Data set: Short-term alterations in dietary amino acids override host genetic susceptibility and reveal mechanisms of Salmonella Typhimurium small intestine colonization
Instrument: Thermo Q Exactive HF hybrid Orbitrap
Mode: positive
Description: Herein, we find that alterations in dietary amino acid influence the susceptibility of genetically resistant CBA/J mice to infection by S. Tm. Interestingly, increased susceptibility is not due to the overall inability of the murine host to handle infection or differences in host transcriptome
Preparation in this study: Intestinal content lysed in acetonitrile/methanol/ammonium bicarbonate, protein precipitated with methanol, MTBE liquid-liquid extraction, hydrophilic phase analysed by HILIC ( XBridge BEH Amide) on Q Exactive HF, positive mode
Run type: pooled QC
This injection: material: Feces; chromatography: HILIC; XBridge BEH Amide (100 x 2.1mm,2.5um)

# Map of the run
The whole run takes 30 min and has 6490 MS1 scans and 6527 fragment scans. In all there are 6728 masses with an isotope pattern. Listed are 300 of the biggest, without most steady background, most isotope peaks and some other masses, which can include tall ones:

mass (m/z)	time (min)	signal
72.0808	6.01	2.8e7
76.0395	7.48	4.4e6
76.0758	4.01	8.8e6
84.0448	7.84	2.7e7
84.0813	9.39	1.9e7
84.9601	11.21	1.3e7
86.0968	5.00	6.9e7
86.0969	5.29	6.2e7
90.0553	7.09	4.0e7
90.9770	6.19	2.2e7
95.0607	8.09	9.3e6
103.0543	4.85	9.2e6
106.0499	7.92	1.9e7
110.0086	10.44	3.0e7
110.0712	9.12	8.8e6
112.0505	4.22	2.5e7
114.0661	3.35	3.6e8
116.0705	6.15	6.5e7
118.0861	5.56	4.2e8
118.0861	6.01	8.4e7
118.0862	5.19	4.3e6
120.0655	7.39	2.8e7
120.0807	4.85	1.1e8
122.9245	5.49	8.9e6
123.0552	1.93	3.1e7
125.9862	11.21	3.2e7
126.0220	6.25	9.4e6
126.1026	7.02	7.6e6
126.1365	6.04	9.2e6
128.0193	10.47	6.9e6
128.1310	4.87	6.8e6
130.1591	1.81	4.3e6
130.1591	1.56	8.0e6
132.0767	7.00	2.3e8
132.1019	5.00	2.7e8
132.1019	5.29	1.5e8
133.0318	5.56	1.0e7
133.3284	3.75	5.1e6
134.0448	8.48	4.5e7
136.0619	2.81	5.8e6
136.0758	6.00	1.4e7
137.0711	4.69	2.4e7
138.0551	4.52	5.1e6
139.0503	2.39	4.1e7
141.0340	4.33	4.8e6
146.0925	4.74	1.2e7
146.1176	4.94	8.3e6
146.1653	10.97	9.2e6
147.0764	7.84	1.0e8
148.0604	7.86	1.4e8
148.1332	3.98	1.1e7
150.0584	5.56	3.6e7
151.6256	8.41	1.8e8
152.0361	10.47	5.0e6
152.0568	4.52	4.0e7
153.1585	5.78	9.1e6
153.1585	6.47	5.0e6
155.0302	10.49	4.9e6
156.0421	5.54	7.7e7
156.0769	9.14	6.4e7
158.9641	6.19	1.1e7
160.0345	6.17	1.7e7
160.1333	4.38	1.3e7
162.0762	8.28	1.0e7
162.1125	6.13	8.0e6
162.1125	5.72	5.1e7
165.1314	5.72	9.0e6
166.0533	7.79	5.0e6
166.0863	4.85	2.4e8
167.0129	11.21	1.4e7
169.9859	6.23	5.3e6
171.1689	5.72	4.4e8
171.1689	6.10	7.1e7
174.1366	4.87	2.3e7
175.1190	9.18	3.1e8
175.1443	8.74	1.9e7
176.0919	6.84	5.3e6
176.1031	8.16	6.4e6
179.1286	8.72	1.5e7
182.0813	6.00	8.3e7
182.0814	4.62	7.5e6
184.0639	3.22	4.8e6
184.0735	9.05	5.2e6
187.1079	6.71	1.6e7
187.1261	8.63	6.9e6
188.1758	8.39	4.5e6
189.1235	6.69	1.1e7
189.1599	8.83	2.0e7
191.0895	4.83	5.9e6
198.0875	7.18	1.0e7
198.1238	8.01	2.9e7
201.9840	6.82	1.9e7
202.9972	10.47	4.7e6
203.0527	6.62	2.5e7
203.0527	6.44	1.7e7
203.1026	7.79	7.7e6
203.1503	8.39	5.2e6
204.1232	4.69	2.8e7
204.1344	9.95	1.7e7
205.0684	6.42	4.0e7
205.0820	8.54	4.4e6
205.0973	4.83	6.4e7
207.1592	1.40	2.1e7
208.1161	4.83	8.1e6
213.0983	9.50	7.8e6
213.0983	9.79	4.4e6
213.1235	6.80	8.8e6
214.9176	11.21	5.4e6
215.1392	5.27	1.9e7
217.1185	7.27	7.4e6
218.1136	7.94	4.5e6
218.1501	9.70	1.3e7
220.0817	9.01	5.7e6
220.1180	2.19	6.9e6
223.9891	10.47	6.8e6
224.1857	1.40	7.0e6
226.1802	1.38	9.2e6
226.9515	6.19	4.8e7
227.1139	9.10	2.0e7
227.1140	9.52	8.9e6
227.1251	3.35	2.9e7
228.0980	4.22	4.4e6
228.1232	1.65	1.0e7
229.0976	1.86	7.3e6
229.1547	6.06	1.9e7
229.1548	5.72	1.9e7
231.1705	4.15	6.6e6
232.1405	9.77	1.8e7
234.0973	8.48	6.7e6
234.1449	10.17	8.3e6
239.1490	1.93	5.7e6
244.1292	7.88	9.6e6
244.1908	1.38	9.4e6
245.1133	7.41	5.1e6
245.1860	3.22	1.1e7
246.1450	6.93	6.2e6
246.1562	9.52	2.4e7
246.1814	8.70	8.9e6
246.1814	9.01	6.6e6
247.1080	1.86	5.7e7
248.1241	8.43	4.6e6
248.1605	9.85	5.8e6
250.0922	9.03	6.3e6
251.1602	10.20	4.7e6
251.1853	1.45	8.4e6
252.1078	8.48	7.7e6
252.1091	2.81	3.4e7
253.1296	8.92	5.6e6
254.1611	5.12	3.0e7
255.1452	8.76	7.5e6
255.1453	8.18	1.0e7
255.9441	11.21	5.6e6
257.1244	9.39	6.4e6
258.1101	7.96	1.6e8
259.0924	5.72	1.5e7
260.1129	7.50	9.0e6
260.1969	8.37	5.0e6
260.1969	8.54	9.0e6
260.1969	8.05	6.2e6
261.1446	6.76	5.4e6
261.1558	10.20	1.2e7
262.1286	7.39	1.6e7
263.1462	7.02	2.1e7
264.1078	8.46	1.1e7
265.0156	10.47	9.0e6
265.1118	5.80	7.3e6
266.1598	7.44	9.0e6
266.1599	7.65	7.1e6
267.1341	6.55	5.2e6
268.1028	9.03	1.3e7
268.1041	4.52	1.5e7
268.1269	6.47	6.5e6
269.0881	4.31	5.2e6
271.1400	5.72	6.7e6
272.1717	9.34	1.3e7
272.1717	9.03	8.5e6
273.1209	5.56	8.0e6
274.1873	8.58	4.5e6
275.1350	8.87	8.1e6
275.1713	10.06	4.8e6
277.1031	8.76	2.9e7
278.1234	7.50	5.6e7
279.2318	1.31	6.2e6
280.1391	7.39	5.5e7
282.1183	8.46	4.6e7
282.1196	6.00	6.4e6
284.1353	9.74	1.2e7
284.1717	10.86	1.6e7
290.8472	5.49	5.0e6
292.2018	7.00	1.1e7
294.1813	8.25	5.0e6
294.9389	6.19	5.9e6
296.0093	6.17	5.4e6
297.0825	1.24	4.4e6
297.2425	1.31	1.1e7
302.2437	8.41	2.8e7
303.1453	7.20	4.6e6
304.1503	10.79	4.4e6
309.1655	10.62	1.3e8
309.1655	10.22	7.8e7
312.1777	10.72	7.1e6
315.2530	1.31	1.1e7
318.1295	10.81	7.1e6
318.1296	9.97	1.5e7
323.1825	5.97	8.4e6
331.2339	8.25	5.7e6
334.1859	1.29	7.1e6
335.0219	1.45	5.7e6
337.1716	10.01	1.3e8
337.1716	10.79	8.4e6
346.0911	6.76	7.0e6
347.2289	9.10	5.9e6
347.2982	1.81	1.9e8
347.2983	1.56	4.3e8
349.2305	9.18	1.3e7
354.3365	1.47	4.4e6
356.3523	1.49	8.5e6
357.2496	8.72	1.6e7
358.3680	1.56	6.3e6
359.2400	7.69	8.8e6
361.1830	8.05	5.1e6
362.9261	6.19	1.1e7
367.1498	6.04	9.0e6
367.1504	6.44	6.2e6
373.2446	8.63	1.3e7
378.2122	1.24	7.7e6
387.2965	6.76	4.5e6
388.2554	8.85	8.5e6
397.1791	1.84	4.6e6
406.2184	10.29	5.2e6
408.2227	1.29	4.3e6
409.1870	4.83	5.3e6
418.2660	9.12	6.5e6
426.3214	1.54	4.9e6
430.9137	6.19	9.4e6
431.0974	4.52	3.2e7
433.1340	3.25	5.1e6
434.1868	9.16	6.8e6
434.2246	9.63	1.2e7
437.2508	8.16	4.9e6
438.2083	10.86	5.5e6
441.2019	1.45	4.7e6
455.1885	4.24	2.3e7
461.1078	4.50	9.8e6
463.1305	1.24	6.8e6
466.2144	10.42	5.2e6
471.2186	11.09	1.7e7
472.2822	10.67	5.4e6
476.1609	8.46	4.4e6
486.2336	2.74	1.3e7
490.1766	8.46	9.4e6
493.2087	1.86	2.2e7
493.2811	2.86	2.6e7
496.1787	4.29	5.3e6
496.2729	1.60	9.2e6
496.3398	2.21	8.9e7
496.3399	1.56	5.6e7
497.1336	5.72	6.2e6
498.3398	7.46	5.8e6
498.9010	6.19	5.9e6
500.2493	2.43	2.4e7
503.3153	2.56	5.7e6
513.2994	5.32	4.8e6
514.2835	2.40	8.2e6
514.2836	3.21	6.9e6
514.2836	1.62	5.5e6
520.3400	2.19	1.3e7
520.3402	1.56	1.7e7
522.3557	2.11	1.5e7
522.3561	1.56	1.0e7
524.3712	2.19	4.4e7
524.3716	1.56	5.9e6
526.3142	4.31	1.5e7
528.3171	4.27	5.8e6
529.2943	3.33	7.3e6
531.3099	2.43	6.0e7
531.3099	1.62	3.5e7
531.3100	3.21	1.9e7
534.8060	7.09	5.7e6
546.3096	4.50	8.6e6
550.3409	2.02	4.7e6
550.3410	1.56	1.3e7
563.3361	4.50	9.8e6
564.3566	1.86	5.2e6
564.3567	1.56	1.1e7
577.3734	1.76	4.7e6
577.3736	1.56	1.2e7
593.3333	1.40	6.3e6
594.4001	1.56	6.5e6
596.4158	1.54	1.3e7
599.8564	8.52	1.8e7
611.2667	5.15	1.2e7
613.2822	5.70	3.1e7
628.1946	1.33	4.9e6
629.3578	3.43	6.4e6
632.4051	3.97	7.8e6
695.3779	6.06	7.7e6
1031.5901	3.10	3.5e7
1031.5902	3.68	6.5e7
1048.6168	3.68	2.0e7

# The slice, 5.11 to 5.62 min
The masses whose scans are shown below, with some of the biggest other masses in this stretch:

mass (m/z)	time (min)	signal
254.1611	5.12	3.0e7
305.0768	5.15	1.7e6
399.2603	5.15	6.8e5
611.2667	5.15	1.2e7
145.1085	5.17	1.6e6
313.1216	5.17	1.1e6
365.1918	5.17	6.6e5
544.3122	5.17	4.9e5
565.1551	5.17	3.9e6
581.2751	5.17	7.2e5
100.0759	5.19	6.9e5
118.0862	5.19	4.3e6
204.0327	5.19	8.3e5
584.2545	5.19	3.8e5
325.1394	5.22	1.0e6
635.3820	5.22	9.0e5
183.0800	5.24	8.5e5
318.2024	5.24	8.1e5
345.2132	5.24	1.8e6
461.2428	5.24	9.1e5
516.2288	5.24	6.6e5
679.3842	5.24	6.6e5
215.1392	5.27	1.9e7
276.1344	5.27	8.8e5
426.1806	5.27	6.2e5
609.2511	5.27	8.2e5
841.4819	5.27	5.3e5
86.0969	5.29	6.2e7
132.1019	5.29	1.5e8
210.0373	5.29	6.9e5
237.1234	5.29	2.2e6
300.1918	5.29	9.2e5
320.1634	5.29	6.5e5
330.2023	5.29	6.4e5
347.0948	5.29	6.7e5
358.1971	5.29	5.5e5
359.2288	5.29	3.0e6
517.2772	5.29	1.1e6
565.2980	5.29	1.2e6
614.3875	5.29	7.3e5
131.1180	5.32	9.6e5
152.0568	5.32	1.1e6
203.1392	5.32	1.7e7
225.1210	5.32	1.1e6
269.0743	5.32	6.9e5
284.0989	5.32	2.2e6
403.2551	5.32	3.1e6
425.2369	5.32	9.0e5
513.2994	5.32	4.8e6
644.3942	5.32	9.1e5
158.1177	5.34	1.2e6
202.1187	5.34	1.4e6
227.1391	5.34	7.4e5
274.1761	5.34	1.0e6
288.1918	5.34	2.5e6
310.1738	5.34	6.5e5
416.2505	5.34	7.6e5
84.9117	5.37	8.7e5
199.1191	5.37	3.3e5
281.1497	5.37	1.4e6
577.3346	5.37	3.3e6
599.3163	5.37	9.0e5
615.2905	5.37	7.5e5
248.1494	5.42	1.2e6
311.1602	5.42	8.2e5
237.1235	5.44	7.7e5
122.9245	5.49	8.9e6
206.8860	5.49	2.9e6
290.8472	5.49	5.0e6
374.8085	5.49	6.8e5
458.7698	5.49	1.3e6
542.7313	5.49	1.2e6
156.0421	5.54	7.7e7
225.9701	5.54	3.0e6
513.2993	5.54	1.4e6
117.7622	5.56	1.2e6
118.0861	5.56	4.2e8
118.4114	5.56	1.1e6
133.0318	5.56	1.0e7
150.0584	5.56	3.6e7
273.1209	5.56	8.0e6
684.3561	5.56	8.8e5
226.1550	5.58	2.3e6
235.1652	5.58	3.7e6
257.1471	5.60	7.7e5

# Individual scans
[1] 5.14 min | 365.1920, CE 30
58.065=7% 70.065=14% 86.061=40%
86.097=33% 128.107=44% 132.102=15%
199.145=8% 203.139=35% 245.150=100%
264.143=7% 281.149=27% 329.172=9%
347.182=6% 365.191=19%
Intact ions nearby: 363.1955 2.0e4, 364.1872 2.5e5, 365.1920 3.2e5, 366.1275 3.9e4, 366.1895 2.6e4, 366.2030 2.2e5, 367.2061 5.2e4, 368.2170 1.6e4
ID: C15H29N2O8+; most likely C15H28N2O8 as [M+H]+. No structure assigned. Class: Carboxylic acids and derivatives.
Peaks: m/z 365.191 C15H29N2O8+ precursor; m/z 347.182 C15H27N2O7+; m/z 281.149 C14H21N2O4+; m/z 264.143 C11H22NO6+; m/z 245.150 C11H21N2O4+; m/z 203.139 C9H19N2O3+; m/z 199.145 C10H19N2O2+; m/z 132.102 C6H14NO2+; m/z 128.107 C7H14NO+; m/z 86.097 C5H12N+; m/z 86.061 C4H8NO+; m/z 70.065 C4H8N+; m/z 58.065 C3H8N+

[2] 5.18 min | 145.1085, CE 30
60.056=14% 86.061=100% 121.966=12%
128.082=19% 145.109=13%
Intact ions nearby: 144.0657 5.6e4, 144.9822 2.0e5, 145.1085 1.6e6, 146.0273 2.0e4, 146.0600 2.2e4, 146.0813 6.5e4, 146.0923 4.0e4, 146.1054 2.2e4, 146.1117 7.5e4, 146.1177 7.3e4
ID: [M+H]+ of C5H12N4O, probably 4-guanidinobutanamide, NC(=O)CCCN=C(N)N.
Peaks: m/z 145.109 C5H13N4O+ precursor; m/z 128.082 C5H10N3O+; m/z 86.061 C4H8NO+ (*CCCC(N)=O)
Chance of each structure for C5H12N4O [M+H]+: 4-guanidinobutanamide, NC(=O)CCCN=C(N)N (0.82); something else (0.18)

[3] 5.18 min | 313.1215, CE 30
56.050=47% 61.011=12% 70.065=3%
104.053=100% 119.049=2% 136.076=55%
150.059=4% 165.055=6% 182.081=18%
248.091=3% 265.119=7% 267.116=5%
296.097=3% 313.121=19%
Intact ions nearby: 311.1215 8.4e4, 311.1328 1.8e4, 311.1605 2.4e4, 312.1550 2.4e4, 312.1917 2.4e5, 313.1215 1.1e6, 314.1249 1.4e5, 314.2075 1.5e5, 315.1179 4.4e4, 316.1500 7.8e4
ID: Likely Methionyl-tyrosine, CSCCC(N)C(=O)NC(Cc1ccc(O)cc1)C(=O)O or a close isomer (C14H20N2O4S, [M+H]+). Class: Carboxylic acids and derivatives.
Peaks: m/z 313.121 C14H21N2O4S+ precursor; m/z 267.116 C13H19N2O2S+; m/z 265.119 C13H17N2O4+; m/z 182.081 C9H12NO3+; m/z 165.055 C9H9O3+; m/z 136.076 C8H10NO+; m/z 104.053 C4H10NS+; m/z 61.011 C2H5S+; m/z 56.050 C3H6N+

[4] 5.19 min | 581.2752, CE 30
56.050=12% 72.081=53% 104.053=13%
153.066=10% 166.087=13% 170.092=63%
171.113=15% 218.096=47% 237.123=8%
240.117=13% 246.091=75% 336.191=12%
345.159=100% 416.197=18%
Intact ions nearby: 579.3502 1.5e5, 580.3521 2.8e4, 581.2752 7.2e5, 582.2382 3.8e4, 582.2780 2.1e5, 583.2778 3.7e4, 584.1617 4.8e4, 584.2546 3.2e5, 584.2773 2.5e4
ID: C26H41N6O7S+; most likely C26H40N6O7S as [M+H]+. No structure assigned. Class: Carboxylic acids and derivatives.
Peaks: m/z 345.159 C14H25N4O4S+; m/z 240.117 C11H18N3OS+; m/z 237.123 C12H17N2O3+; m/z 171.113 C8H15N2O2+; m/z 170.092 C7H12N3O2+; m/z 166.087 C9H12NO2+; m/z 153.066 C7H9N2O2+; m/z 104.053 C4H10NS+; m/z 72.081 C4H10N+; m/z 56.050 C3H6N+
Chance of each structure for C26H40N6O7S [M+H]+: CSCCC(NC(=O)C(N)CC(N)=O)C(=O)NC(C(=O)NC(C)C(=O)NC(Cc1ccccc1)C(=O)O)C(C)C (in silico) (0.20); something else (0.80)

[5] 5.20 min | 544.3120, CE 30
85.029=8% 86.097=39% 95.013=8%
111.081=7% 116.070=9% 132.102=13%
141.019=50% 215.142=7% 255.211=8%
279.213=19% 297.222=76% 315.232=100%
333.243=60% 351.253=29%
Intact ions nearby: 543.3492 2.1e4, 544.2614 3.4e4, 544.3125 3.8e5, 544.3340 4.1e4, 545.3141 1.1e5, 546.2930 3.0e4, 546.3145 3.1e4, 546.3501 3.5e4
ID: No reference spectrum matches. No formula scored well. Low-mass fragments fit 141.019 C6H5O4+, 132.102 C6H14NO2+, 116.070 C5H10NO2+, 111.081 C7H11O+, 95.013 C5H3O2+, 86.097 C5H12N+. Possible markers: 86.097 (leucine or isoleucine immonium).

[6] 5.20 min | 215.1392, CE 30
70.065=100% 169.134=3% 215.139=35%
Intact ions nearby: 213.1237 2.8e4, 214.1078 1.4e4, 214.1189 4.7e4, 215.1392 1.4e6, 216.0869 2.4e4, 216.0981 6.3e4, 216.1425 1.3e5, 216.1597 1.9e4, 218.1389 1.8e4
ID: The ion is C10H19N2O3+. Class: Carboxylic acids and derivatives. May be an in-source fragment.
Peaks: m/z 215.139 C10H19N2O3+ precursor; m/z 70.065 C4H8N+

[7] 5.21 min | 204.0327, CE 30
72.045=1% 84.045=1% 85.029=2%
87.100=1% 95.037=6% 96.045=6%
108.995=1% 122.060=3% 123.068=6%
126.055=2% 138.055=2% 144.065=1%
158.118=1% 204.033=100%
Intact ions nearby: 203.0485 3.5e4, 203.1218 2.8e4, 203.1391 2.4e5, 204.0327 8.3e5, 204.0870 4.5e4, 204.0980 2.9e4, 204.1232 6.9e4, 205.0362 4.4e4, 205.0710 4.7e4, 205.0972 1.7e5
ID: The ion is C7H10NO4S+.
Peaks: m/z 204.033 C7H10NO4S+ precursor; m/z 144.065 C6H10NO3+; m/z 138.055 C7H8NO2+; m/z 126.055 C6H8NO2+; m/z 123.068 C7H9NO+•; m/z 122.060 C7H8NO+; m/z 108.995 C2H5O3S+; m/z 96.045 C5H6NO+; m/z 95.037 C5H5NO+•; m/z 85.029 C4H5O2+; m/z 84.045 C4H6NO+; m/z 72.045 C3H6NO+

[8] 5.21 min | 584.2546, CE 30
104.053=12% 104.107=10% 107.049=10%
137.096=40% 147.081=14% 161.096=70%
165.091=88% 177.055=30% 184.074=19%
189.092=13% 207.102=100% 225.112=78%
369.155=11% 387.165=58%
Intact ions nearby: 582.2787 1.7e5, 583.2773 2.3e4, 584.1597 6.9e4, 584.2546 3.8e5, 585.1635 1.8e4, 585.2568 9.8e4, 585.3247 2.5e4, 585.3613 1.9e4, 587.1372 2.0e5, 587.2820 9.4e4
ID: C24H42NO15+; most likely C24H38O15 as [M+NH4]+. No structure assigned.
Peaks: m/z 387.165 C18H27O9+; m/z 225.112 C12H17O4+; m/z 207.102 C12H15O3+; m/z 189.092 C12H13O2+; m/z 177.055 C10H9O3+; m/z 165.091 C10H13O2+; m/z 161.096 C11H13O+; m/z 147.081 C10H11O+; m/z 137.096 C9H13O+; m/z 107.049 C7H7O+

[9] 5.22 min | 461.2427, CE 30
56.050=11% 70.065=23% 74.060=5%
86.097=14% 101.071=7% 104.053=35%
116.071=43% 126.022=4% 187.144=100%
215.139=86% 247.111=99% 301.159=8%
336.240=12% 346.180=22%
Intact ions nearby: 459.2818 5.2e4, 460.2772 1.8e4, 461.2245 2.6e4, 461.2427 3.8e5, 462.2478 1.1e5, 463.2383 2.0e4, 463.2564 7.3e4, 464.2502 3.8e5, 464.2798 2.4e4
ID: C20H37N4O6S+; most likely C20H36N4O6S as [M+H]+. No structure assigned. Class: Carboxylic acids and derivatives.
Peaks: m/z 346.180 C15H28N3O4S+; m/z 336.240 C19H32N2O3+•; m/z 301.159 C14H25N2O3S+; m/z 215.139 C10H19N2O3+; m/z 187.144 C9H19N2O2+; m/z 126.022 C2H8NO3S+; m/z 116.071 C5H10NO2+; m/z 104.053 C4H10NS+; m/z 101.071 C4H9N2O+; m/z 86.097 C5H12N+; m/z 74.060 C3H8NO+; m/z 70.065 C4H8N+; m/z 56.050 C3H6N+

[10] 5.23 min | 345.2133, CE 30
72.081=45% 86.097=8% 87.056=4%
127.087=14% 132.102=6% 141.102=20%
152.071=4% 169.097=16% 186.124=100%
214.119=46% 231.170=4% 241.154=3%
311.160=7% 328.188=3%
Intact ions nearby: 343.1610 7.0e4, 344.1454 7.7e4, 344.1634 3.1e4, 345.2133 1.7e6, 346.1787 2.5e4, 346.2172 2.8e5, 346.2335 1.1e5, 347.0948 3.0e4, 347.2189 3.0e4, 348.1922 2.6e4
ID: C15H29N4O5+; most likely C15H28N4O5 as [M+H]+. No structure assigned.
Peaks: m/z 214.119 C9H16N3O3+; m/z 186.124 C8H16N3O2+; m/z 169.097 C8H13N2O2+; m/z 152.071 C8H10NO2+; m/z 141.102 C7H13N2O+; m/z 132.102 C6H14NO2+; m/z 127.087 C6H11N2O+; m/z 87.056 C3H7N2O+; m/z 86.097 C5H12N+; m/z 72.081 C4H10N+
Chance of each structure for C15H28N4O5 [M+H]+: Asn-Val-Ile, CCC(C)C(NC(=O)C(NC(=O)C(N)CC(N)=O)C(C)C)C(=O)O (0.11); Asn-Val-Leu, CC(C)CC(NC(=O)C(NC(=O)C(N)CC(N)=O)C(C)C)C(=O)O (0.05); something else (0.84)

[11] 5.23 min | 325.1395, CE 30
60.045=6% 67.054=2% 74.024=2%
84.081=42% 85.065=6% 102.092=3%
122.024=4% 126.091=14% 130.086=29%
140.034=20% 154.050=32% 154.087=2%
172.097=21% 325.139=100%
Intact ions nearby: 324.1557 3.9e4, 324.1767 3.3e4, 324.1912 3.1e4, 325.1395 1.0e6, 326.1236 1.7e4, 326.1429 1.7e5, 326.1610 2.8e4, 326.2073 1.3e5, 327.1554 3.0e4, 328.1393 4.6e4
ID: Ion C15H21N2O6+; neutral C15H20N2O6, RDBE 7; structure open.
Peaks: m/z 325.139 C15H21N2O6+ precursor; m/z 172.097 C8H14NO3+; m/z 154.087 C8H12NO2+; m/z 154.050 C7H8NO3+; m/z 140.034 C6H6NO3+; m/z 130.086 C6H12NO2+; m/z 126.091 C7H12NO+; m/z 122.024 C6H4NO2+; m/z 102.092 C5H12NO+; m/z 85.065 C5H9O+; m/z 84.081 C5H10N+; m/z 67.054 C5H7+; m/z 60.045 C2H6NO+

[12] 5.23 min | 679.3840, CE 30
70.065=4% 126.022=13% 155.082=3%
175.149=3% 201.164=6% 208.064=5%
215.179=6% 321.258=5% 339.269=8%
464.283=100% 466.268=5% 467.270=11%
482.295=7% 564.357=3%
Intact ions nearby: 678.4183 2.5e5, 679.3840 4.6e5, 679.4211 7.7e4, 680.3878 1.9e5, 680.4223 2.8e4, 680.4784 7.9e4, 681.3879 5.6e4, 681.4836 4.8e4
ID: C32H59N2O11S+; most likely C32H55NO11S as [M+NH4]+. No structure assigned.

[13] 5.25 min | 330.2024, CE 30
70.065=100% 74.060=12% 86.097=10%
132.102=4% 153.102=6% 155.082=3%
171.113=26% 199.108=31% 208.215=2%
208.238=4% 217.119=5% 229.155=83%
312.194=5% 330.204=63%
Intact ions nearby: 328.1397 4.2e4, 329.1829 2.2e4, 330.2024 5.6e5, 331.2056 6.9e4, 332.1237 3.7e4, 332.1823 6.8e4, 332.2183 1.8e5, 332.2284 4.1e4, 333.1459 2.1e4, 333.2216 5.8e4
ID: C15H28N3O5+; most likely C15H27N3O5 as [M+H]+. No structure assigned.
Peaks: m/z 330.204 C15H28N3O5+ precursor; m/z 229.155 C11H21N2O3+; m/z 217.119 C9H17N2O4+; m/z 199.108 C9H15N2O3+; m/z 171.113 C8H15N2O2+; m/z 153.102 C8H13N2O+; m/z 132.102 C6H14NO2+; m/z 86.097 C5H12N+; m/z 74.060 C3H8NO+; m/z 70.065 C4H8N+
Chance of each structure for C15H27N3O5 [M+H]+: Thr-Pro-Ile, CCC(C)C(NC(=O)C1CCCN1C(=O)C(N)C(C)O)C(=O)O (0.50); Thr-Pro-Leu, CC(C)CC(NC(=O)C1CCCN1C(=O)C(N)C(C)O)C(=O)O (0.09); something else (0.41)

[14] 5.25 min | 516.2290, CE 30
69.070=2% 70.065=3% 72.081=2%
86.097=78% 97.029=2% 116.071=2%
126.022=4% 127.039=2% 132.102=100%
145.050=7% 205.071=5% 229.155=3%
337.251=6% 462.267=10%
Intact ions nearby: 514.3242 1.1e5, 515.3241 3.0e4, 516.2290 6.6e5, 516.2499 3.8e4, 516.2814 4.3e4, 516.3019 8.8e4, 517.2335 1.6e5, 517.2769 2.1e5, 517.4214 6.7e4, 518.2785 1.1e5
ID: Best ion formula, uncertain: C20H38NO14+.
Peaks: m/z 205.071 C8H13O6+; m/z 145.050 C6H9O4+; m/z 132.102 C6H14NO2+; m/z 86.097 C5H12N+

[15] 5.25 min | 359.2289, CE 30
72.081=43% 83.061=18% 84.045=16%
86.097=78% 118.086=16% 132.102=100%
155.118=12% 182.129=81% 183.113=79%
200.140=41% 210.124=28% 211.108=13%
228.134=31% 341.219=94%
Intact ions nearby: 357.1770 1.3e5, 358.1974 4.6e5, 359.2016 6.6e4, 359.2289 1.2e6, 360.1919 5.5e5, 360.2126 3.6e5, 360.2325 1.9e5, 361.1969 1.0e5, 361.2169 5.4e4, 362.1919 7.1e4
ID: Tentatively Gln-Val-Leu, CC(C)CC(NC(=O)C(NC(=O)C(N)CCC(N)=O)C(C)C)C(=O)O or a related isomer (C16H30N4O5, [M+H]+).
Peaks: m/z 341.219 C16H29N4O4+; m/z 228.134 C10H18N3O3+; m/z 211.108 C10H15N2O3+; m/z 210.124 C10H16N3O2+; m/z 200.140 C9H18N3O2+; m/z 183.113 C9H15N2O2+; m/z 182.129 C9H16N3O+; m/z 155.118 C8H15N2O+; m/z 132.102 C6H14NO2+; m/z 118.086 C5H12NO2+; m/z 86.097 C5H12N+; m/z 84.045 C4H6NO+; m/z 83.061 C4H7N2+; m/z 72.081 C4H10N+

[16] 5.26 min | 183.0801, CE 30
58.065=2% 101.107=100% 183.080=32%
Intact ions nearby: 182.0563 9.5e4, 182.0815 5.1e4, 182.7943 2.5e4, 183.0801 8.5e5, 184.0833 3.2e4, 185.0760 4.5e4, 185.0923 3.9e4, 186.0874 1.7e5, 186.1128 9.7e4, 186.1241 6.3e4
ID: The ion is C5H15N2O3S+.
Peaks: m/z 183.080 C5H15N2O3S+ precursor; m/z 101.107 C5H13N2+

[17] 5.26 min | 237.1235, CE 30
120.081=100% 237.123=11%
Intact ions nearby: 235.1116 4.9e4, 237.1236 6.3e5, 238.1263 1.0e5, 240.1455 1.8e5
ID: C12H17N2O3+; most likely C12H16N2O3 as [M+H]+. No structure assigned. Class: Carboxylic acids and derivatives. A better scan would help confirm this.
Peaks: m/z 237.123 C12H17N2O3+ precursor; m/z 120.081 C8H10N+
Chance of each structure for C12H16N2O3 [M+H]+: Ala-phe, CC(N)C(=O)NC(Cc1ccccc1)C(=O)O (0.28); something else (0.72)

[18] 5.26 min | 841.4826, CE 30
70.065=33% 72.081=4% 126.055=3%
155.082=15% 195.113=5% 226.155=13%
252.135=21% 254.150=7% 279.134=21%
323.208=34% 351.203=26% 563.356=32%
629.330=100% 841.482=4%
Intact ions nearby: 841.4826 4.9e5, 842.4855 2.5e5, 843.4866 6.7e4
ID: C42H65N8O10+; most likely C42H64N8O10 as [M+H]+. No structure assigned.
Peaks: m/z 841.482 C42H65N8O10+ precursor; m/z 629.330 C31H45N6O8+; m/z 563.356 C28H47N6O6+; m/z 351.203 C17H27N4O4+; m/z 323.208 C16H27N4O3+; m/z 279.134 C14H19N2O4+; m/z 254.150 C12H20N3O3+; m/z 252.135 C12H18N3O3+; m/z 226.155 C11H20N3O2+; m/z 195.113 C10H15N2O2+; m/z 155.082 C7H11N2O2+; m/z 70.065 C4H8N+

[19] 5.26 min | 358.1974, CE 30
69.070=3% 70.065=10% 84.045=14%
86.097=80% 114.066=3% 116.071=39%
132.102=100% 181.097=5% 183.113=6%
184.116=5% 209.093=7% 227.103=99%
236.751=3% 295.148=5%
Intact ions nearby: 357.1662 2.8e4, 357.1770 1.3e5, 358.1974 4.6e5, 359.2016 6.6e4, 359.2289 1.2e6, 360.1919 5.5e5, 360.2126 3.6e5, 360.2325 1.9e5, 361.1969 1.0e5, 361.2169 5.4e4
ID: C16H28N3O6+; most likely C16H27N3O6 as [M+H]+. No structure assigned. Class: Carboxylic acids and derivatives.
Peaks: m/z 227.103 C10H15N2O4+; m/z 209.093 C10H13N2O3+; m/z 183.113 C9H15N2O2+; m/z 181.097 C9H13N2O2+; m/z 132.102 C6H14NO2+; m/z 116.071 C5H10NO2+; m/z 86.097 C5H12N+; m/z 84.045 C4H6NO+; m/z 70.065 C4H8N+

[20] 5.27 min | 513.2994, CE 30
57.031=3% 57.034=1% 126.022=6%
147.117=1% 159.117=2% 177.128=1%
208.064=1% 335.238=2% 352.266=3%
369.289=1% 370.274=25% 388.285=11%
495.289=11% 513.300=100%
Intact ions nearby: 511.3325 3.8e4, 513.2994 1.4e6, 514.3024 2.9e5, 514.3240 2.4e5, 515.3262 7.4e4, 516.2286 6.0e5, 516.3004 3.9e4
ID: C26H45N2O6S+; most likely C26H44N2O6S as [M+H]+. No structure assigned. Class: Steroids and steroid derivatives.
Peaks: m/z 513.300 C26H45N2O6S+ precursor; m/z 495.289 C26H43N2O5S+; m/z 388.285 C24H38NO3+; m/z 370.274 C24H36NO2+; m/z 369.289 C24H37N2O+; m/z 335.238 C24H31O+; m/z 208.064 C7H14NO4S+; m/z 177.128 C12H17O+; m/z 159.117 C12H15+; m/z 147.117 C11H15+; m/z 126.022 C2H8NO3S+; m/z 57.034 C3H5O+

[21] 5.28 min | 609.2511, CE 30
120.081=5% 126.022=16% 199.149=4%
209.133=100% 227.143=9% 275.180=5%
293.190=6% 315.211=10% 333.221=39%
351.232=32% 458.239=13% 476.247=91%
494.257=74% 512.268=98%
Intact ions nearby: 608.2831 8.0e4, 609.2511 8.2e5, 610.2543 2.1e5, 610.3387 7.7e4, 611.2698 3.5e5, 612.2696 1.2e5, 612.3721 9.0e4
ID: Best ion formula, uncertain: C26H45N2O10S2+. Class: Steroids and steroid derivatives.
Peaks: m/z 512.268 C26H42NO7S+; m/z 315.211 C24H27+; m/z 227.143 C16H19O+; m/z 199.149 C15H19+; m/z 126.022 C2H8NO3S+; m/z 120.081 C8H10N+
Chance of each structure for C26H41NO10S2 [M+NH4]+: CC(CCC(=O)NCCS(=O)(=O)O)C1CCC2C3C(=O)CC4CC(=O)CCC4(C)C3CC(OS(=O)(=O)O)C12C (in silico) (0.11); CC(CCC(=O)NCCS(=O)(=O)O)C1CCC2C3C(OS(=O)(=O)O)CC4=CC(=O)CCC4(C)C3CC(O)C12C (in silico) (0.04); something else (0.85)

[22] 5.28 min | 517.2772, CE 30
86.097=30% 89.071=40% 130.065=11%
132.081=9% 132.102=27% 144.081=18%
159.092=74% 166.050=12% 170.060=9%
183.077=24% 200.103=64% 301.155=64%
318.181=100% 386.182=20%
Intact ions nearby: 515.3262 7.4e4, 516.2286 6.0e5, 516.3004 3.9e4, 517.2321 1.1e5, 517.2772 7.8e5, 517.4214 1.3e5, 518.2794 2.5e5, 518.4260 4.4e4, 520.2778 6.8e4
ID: C25H37N6O6+; most likely C25H36N6O6 as [M+H]+. No structure assigned. Class: Polypeptides.
Peaks: m/z 386.182 C19H24N5O4+; m/z 318.181 C17H24N3O3+; m/z 301.155 C17H21N2O3+; m/z 200.103 C8H14N3O3+; m/z 183.077 C8H11N2O3+; m/z 170.060 C11H8NO+; m/z 166.050 C8H8NO3+; m/z 159.092 C10H11N2+; m/z 144.081 C10H10N+; m/z 132.102 C6H14NO2+; m/z 132.081 C9H10N+; m/z 130.065 C9H8N+; m/z 89.071 C3H9N2O+; m/z 86.097 C5H12N+
Chance of each structure for C25H36N6O6 [M+H]+: CC(C)CC(NC(=O)C(Cc1c[nH]c2ccccc12)NC(=O)C(CCC(N)=O)NC(=O)C(C)N)C(=O)O (in silico) (0.07); CCC(C)C(NC(=O)C(Cc1c[nH]c2ccccc12)NC(=O)C(CCC(N)=O)NC(=O)C(C)N)C(=O)O (in silico) (0.04); something else (0.89)

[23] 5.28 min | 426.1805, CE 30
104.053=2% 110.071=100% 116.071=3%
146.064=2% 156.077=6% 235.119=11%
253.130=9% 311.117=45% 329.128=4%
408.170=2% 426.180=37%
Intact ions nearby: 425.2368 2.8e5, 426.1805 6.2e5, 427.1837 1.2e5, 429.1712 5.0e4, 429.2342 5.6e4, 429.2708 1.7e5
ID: C18H28N5O5S+; most likely C18H27N5O5S as [M+H]+. No structure assigned. Class: Carboxylic acids and derivatives.
Peaks: m/z 426.180 C18H28N5O5S+ precursor; m/z 329.128 C13H21N4O4S+; m/z 311.117 C13H19N4O3S+; m/z 253.130 C11H17N4O3+; m/z 235.119 C11H15N4O2+; m/z 156.077 C6H10N3O2+; m/z 110.071 C5H8N3+
Chance of each structure for C18H27N5O5S [M+H]+: CSCCC(NC(C)=O)C(=O)NC(Cc1cnc[nH]1)C(=O)N1CCCC1C(=O)O (in silico) (0.22); something else (0.78)

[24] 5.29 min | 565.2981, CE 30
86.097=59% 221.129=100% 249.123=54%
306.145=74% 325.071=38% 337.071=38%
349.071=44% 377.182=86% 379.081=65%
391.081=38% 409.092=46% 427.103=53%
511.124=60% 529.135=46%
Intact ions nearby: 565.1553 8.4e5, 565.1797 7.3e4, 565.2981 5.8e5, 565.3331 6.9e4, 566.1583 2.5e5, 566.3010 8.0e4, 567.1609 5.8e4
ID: Best ion formula, uncertain: C26H41N6O8+. This spectrum alone may not be enough to confirm it. The spectrum may be mixed.

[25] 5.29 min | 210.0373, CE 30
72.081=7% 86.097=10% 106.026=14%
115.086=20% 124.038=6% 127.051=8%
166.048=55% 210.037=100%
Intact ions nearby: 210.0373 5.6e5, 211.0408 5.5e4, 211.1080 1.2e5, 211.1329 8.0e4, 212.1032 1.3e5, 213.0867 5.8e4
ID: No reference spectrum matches. No formula scored well. Mass differences fit CO2 to 166.048, C3H2O3 to 124.038.

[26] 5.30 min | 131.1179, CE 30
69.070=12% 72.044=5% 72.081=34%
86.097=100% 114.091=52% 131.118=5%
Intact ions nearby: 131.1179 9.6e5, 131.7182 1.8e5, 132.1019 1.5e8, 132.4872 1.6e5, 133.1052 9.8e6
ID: C6H15N2O+; most likely C6H14N2O as [M+H]+. No structure assigned. Class: Carboxylic acids and derivatives.
Peaks: m/z 131.118 C6H15N2O+ precursor; m/z 114.091 C6H12NO+; m/z 86.097 C5H12N+; m/z 72.081 C4H10N+; m/z 72.044 C3H6NO+; m/z 69.070 C5H9+
Chance of each structure for C6H14N2O [M+H]+: N-acetylputrescine, CC(=O)NCCCCN (0.12); N-(5-aminopentyl)formamide, NCCCCCNC=O (0.04); something else (0.84)

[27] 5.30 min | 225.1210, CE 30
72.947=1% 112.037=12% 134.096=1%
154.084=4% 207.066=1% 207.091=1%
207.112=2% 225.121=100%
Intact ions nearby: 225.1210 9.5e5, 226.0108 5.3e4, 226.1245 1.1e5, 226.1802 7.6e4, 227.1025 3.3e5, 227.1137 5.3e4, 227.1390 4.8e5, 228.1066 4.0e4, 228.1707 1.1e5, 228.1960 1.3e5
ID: The ion is C9H18N2NaO3+. This ion alone may not settle the call.
Peaks: m/z 225.121 C9H18N2NaO3+ precursor; m/z 154.084 C6H13NNaO2+; m/z 134.096 C9H12N+; m/z 112.037 C3H7NNaO2+

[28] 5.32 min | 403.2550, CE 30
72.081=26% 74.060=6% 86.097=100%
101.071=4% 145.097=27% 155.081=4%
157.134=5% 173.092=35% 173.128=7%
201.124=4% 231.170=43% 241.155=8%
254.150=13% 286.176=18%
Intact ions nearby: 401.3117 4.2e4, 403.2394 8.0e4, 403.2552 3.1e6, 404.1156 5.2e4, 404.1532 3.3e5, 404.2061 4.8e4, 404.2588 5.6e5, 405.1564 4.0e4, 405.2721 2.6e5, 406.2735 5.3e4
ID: C18H35N4O6+; most likely C18H34N4O6 as [M+H]+. No structure assigned.
Peaks: m/z 286.176 C13H24N3O4+; m/z 254.150 C12H20N3O3+; m/z 241.155 C12H21N2O3+; m/z 231.170 C11H23N2O3+; m/z 173.128 C8H17N2O2+; m/z 173.092 C7H13N2O3+; m/z 157.134 C8H17N2O+; m/z 155.081 C7H11N2O2+; m/z 145.097 C6H13N2O2+; m/z 101.071 C4H9N2O+; m/z 86.097 C5H12N+; m/z 74.060 C3H8NO+; m/z 72.081 C4H10N+

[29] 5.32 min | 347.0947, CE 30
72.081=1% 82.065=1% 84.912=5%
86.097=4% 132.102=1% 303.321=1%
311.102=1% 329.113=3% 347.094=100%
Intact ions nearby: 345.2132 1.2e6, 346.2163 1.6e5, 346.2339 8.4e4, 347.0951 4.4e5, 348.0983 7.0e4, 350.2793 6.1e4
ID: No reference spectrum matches. No formula scored well. Low-mass fragments fit 132.102 C6H14NO2+, 86.097 C5H12N+, 72.081 C4H10N+. Possible markers: 86.097 (leucine or isoleucine immonium).

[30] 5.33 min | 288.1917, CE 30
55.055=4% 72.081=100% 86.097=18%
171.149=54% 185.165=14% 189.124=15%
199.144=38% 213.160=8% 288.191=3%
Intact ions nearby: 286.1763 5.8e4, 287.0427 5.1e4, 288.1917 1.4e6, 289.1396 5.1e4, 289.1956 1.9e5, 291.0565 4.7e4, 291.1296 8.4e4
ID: C13H26N3O4+; most likely C13H25N3O4 as [M+H]+. No structure assigned. Class: Polypeptides.
Peaks: m/z 288.191 C13H26N3O4+ precursor; m/z 213.160 C11H21N2O2+; m/z 199.144 C10H19N2O2+; m/z 189.124 C8H17N2O3+; m/z 185.165 C10H21N2O+; m/z 171.149 C9H19N2O+; m/z 86.097 C5H12N+; m/z 72.081 C4H10N+
Chance of each structure for C13H25N3O4 [M+H]+: Val-Val-Ala, CC(NC(=O)C(NC(=O)C(N)C(C)C)C(C)C)C(=O)O (0.27); Val-Ala-Val, CC(NC(=O)C(N)C(C)C)C(=O)NC(C(=O)O)C(C)C (0.07); something else (0.66)

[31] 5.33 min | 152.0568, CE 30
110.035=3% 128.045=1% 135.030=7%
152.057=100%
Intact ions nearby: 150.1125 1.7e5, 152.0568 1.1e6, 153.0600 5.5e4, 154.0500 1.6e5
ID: The ion is C5H6N5O+. Class: Imidazopyrimidines.
Peaks: m/z 152.057 C5H6N5O+ precursor; m/z 135.030 C5H3N4O+; m/z 110.035 C4H4N3O+

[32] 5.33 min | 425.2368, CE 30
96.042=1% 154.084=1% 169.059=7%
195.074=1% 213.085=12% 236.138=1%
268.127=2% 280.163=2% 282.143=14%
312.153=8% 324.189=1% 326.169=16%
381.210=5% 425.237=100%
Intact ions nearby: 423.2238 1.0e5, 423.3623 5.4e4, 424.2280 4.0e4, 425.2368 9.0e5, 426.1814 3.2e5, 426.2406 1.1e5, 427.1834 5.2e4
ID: Elutes with scan 28, and the two masses fit one molecule, C18H34N4O6, as [M+H]+ there and [M+Na]+ here. The ion is then C18H34N4NaO6+.
Peaks: m/z 425.237 C18H34N4NaO6+ precursor; m/z 326.169 C13H25N3NaO5+; m/z 324.189 C14H27N3NaO4+; m/z 312.153 C12H23N3NaO5+; m/z 282.143 C11H21N3NaO4+; m/z 280.163 C12H23N3NaO3+; m/z 268.127 C10H19N3NaO4+; m/z 236.138 C10H19N3NaO2+; m/z 213.085 C7H14N2NaO4+; m/z 195.074 C7H12N2NaO3+; m/z 169.059 C5H10N2NaO3+; m/z 154.084 C6H13NNaO2+; m/z 96.042 C3H7NNaO+
Chance of each structure for C18H34N4O6 [M+Na]+: CCC(C)C(NC(=O)C(C)NC(=O)C(N)C(C)O)C(=O)NC(C(=O)O)C(C)C (in silico) (0.12); something else (0.88)

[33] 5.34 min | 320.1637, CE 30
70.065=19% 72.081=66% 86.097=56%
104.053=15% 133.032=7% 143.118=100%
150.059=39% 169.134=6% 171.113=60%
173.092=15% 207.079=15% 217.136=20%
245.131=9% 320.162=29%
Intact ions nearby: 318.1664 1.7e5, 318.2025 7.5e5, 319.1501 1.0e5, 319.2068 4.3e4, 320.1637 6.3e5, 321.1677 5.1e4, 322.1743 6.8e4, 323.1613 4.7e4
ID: C13H26N3O4S+; most likely C13H25N3O4S as [M+H]+. No structure assigned.
Peaks: m/z 320.162 C13H26N3O4S+ precursor; m/z 217.136 C10H21N2OS+; m/z 207.079 C7H15N2O3S+; m/z 173.092 C7H13N2O3+; m/z 171.113 C8H15N2O2+; m/z 169.134 C9H17N2O+; m/z 150.059 C5H12NO2S+; m/z 143.118 C7H15N2O+; m/z 133.032 C5H9O2S+; m/z 104.053 C4H10NS+; m/z 86.097 C5H12N+; m/z 72.081 C4H10N+; m/z 70.065 C4H8N+
Chance of each structure for C13H25N3O4S [M+H]+: Gly-Leu-Met, CSCCC(NC(=O)C(CC(C)C)NC(=O)CN)C(=O)O (0.20); Gly-Ile-Met, CCC(C)C(NC(=O)CN)C(=O)NC(CCSC)C(=O)O (0.04); something else (0.76)

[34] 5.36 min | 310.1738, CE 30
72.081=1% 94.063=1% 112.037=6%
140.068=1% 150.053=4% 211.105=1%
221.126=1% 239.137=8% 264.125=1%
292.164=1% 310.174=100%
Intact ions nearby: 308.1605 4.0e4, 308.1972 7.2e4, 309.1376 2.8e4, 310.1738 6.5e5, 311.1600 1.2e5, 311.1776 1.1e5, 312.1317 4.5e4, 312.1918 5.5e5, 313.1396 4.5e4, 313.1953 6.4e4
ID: Comes out with scan 30, and together they fit one molecule, C13H25N3O4, as [M+H]+ there and [M+Na]+ here. Tentatively Val-Val-Ala, CC(NC(=O)C(NC(=O)C(N)C(C)C)C(C)C)C(=O)O or a related isomer (C13H25N3O4, [M+Na]+).
Peaks: m/z 310.174 C13H25N3NaO4+ precursor; m/z 292.164 C13H23N3NaO3+; m/z 239.137 C10H20N2NaO3+; m/z 221.126 C10H18N2NaO2+; m/z 211.105 C8H16N2NaO3+; m/z 150.053 C6H9NNaO2+; m/z 140.068 C5H11NNaO2+; m/z 112.037 C3H7NNaO2+; m/z 94.063 C4H9NNa+; m/z 72.081 C4H10N+

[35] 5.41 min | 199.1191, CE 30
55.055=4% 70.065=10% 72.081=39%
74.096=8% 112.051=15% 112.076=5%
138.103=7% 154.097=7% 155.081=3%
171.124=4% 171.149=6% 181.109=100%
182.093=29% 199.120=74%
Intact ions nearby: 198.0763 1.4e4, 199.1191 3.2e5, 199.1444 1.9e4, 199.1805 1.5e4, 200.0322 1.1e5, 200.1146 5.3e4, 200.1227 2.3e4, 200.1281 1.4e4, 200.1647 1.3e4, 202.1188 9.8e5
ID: The ion is C8H15N4O2+.
Peaks: m/z 199.120 C8H15N4O2+ precursor; m/z 182.093 C8H12N3O2+; m/z 181.109 C8H13N4O+; m/z 154.097 C7H12N3O+; m/z 138.103 C7H12N3+; m/z 112.076 C6H10NO+; m/z 112.051 C4H6N3O+; m/z 74.096 C4H12N+; m/z 72.081 C4H10N+; m/z 70.065 C4H8N+; m/z 55.055 C4H7+

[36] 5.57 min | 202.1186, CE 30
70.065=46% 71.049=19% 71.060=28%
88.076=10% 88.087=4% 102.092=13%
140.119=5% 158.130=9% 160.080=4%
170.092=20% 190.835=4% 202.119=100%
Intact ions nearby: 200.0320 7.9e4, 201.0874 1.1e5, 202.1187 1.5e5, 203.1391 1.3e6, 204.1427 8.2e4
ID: The ion is C8H16N3O3+. Class: Carboxylic acids and derivatives.
Peaks: m/z 202.119 C8H16N3O3+ precursor; m/z 170.092 C7H12N3O2+; m/z 158.130 C7H16N3O+; m/z 102.092 C5H12NO+; m/z 88.087 C3H10N3+; m/z 88.076 C4H10NO+; m/z 71.060 C3H7N2+; m/z 71.049 C4H7O+; m/z 70.065 C4H8N+

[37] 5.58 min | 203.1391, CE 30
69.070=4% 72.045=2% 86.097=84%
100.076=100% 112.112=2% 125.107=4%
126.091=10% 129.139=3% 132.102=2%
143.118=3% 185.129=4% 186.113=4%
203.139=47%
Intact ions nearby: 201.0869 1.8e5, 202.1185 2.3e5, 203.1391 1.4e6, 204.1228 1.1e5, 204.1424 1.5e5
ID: The ion is C9H19N2O3+.
Peaks: m/z 203.139 C9H19N2O3+ precursor; m/z 185.129 C9H17N2O2+; m/z 126.091 C7H12NO+; m/z 100.076 C5H10NO+; m/z 86.097 C5H12N+; m/z 69.070 C5H9+
Chance of each structure for C9H18N2O3 [M+H]+: N-Acetylisoputreanine, CC(=O)NCCCNCCCC(=O)O (0.21); something else (0.79)

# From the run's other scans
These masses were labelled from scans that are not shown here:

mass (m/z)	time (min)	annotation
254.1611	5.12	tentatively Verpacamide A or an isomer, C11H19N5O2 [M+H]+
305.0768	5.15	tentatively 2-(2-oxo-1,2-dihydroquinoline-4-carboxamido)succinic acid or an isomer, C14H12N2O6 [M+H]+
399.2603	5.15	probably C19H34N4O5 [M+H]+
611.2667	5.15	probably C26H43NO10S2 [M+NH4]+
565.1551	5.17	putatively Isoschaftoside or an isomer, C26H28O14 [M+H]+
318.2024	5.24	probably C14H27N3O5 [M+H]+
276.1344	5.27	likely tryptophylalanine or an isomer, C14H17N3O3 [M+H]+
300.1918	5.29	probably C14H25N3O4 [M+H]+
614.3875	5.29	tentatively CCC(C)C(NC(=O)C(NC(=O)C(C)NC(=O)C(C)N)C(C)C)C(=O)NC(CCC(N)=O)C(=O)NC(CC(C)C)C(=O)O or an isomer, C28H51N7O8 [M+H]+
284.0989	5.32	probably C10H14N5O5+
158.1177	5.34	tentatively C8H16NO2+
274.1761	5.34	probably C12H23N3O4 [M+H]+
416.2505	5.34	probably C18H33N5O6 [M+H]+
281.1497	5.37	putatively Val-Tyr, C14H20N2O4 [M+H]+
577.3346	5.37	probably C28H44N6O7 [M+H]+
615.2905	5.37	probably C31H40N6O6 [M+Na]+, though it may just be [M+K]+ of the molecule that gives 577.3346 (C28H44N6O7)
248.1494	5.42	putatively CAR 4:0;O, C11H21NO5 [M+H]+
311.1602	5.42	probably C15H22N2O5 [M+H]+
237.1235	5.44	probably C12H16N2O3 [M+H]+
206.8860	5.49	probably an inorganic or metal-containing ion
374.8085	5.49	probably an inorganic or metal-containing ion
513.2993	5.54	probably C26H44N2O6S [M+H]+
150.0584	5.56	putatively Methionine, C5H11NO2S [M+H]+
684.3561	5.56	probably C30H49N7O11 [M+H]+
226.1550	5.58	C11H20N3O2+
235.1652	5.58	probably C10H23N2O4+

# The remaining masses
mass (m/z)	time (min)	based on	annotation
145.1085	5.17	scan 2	likely 4-guanidinobutanamide, C5H12N4O [M+H]+
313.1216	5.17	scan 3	likely Methionyl-tyrosine or an isomer, C14H20N2O4S [M+H]+
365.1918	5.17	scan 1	probably C15H28N2O8 [M+H]+
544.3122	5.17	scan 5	unknown
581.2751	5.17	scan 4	probably C26H40N6O7S [M+H]+
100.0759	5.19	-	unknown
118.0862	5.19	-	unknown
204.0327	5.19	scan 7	C7H10NO4S+
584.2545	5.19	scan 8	probably C24H38O15 [M+NH4]+
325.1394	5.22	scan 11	C15H21N2O6+
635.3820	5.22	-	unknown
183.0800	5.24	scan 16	C5H15N2O3S+
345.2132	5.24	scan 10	probably C15H28N4O5 [M+H]+
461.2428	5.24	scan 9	probably C20H36N4O6S [M+H]+
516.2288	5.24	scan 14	tentatively C20H38NO14+
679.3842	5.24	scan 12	probably C32H55NO11S [M+NH4]+
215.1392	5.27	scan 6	C10H19N2O3+
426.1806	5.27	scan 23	probably C18H27N5O5S [M+H]+
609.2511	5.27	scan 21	tentatively C26H45N2O10S2+
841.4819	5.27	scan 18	probably C42H64N8O10 [M+H]+
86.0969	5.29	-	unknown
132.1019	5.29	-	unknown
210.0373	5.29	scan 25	unknown
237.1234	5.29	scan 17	probably C12H16N2O3 [M+H]+
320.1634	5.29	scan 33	probably C13H25N3O4S [M+H]+
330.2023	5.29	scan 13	probably C15H27N3O5 [M+H]+
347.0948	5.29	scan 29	unknown
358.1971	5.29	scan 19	probably C16H27N3O6 [M+H]+
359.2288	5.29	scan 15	tentatively Gln-Val-Leu or an isomer, C16H30N4O5 [M+H]+
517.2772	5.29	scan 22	probably C25H36N6O6 [M+H]+
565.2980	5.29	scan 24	tentatively C26H41N6O8+ (the spectrum may be mixed)
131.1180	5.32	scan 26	probably C6H14N2O [M+H]+
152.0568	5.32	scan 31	C5H6N5O+
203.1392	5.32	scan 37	C9H19N2O3+
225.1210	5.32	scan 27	probably C9H18N2NaO3+
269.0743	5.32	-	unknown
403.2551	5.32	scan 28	probably C18H34N4O6 [M+H]+
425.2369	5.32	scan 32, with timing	probably [M+Na]+ of the molecule that gives 403.2551 (C18H34N4O6)
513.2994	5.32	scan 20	probably C26H44N2O6S [M+H]+
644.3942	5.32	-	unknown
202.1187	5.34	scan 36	C8H16N3O3+
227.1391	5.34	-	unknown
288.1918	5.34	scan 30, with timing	probably [M+H]+ of the molecule that gives 310.1738 (tentatively Val-Val-Ala or an isomer)
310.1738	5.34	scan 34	tentatively Val-Val-Ala or an isomer, C13H25N3O4 [M+Na]+
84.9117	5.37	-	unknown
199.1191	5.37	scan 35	C8H15N4O2+
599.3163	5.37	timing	probably [M+Na]+ of the molecule that gives 577.3346 (C28H44N6O7)
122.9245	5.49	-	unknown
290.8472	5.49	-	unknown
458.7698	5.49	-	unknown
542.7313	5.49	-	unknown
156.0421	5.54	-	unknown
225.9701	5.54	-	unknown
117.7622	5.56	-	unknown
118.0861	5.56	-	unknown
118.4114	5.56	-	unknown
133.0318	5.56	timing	probably [M+H-NH3]+ of the molecule that gives 150.0584 (putatively Methionine)
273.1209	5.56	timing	probably [M+K]+ of the molecule that gives 235.1652 (C10H22N2O4)
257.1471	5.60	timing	probably [M+Na]+ of the molecule that gives 235.1652 (C10H22N2O4)

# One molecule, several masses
- At 5.32 min, 2 masses probably come from one molecule, C18H34N4O6: 403.2551 [M+H]+ and 425.2369 [M+Na]+.
- At 5.34 min, 2 masses probably come from one molecule, tentatively Val-Val-Ala or an isomer (C13H25N3O4): 310.1738 [M+Na]+ and 288.1918 [M+H]+.
- At 5.37 min, 2 masses probably come from one molecule, C28H44N6O7: 577.3346 [M+H]+ and 599.3163 [M+Na]+.
- At 5.56 min, 2 masses probably come from one molecule, putatively Methionine (C5H11NO2S): 150.0584 [M+H]+ and 133.0318 [M+H-NH3]+.
- At 5.58 min, 3 masses probably come from one molecule, C10H22N2O4: 235.1652 [M+H]+, 257.1471 [M+Na]+ and 273.1209 [M+K]+.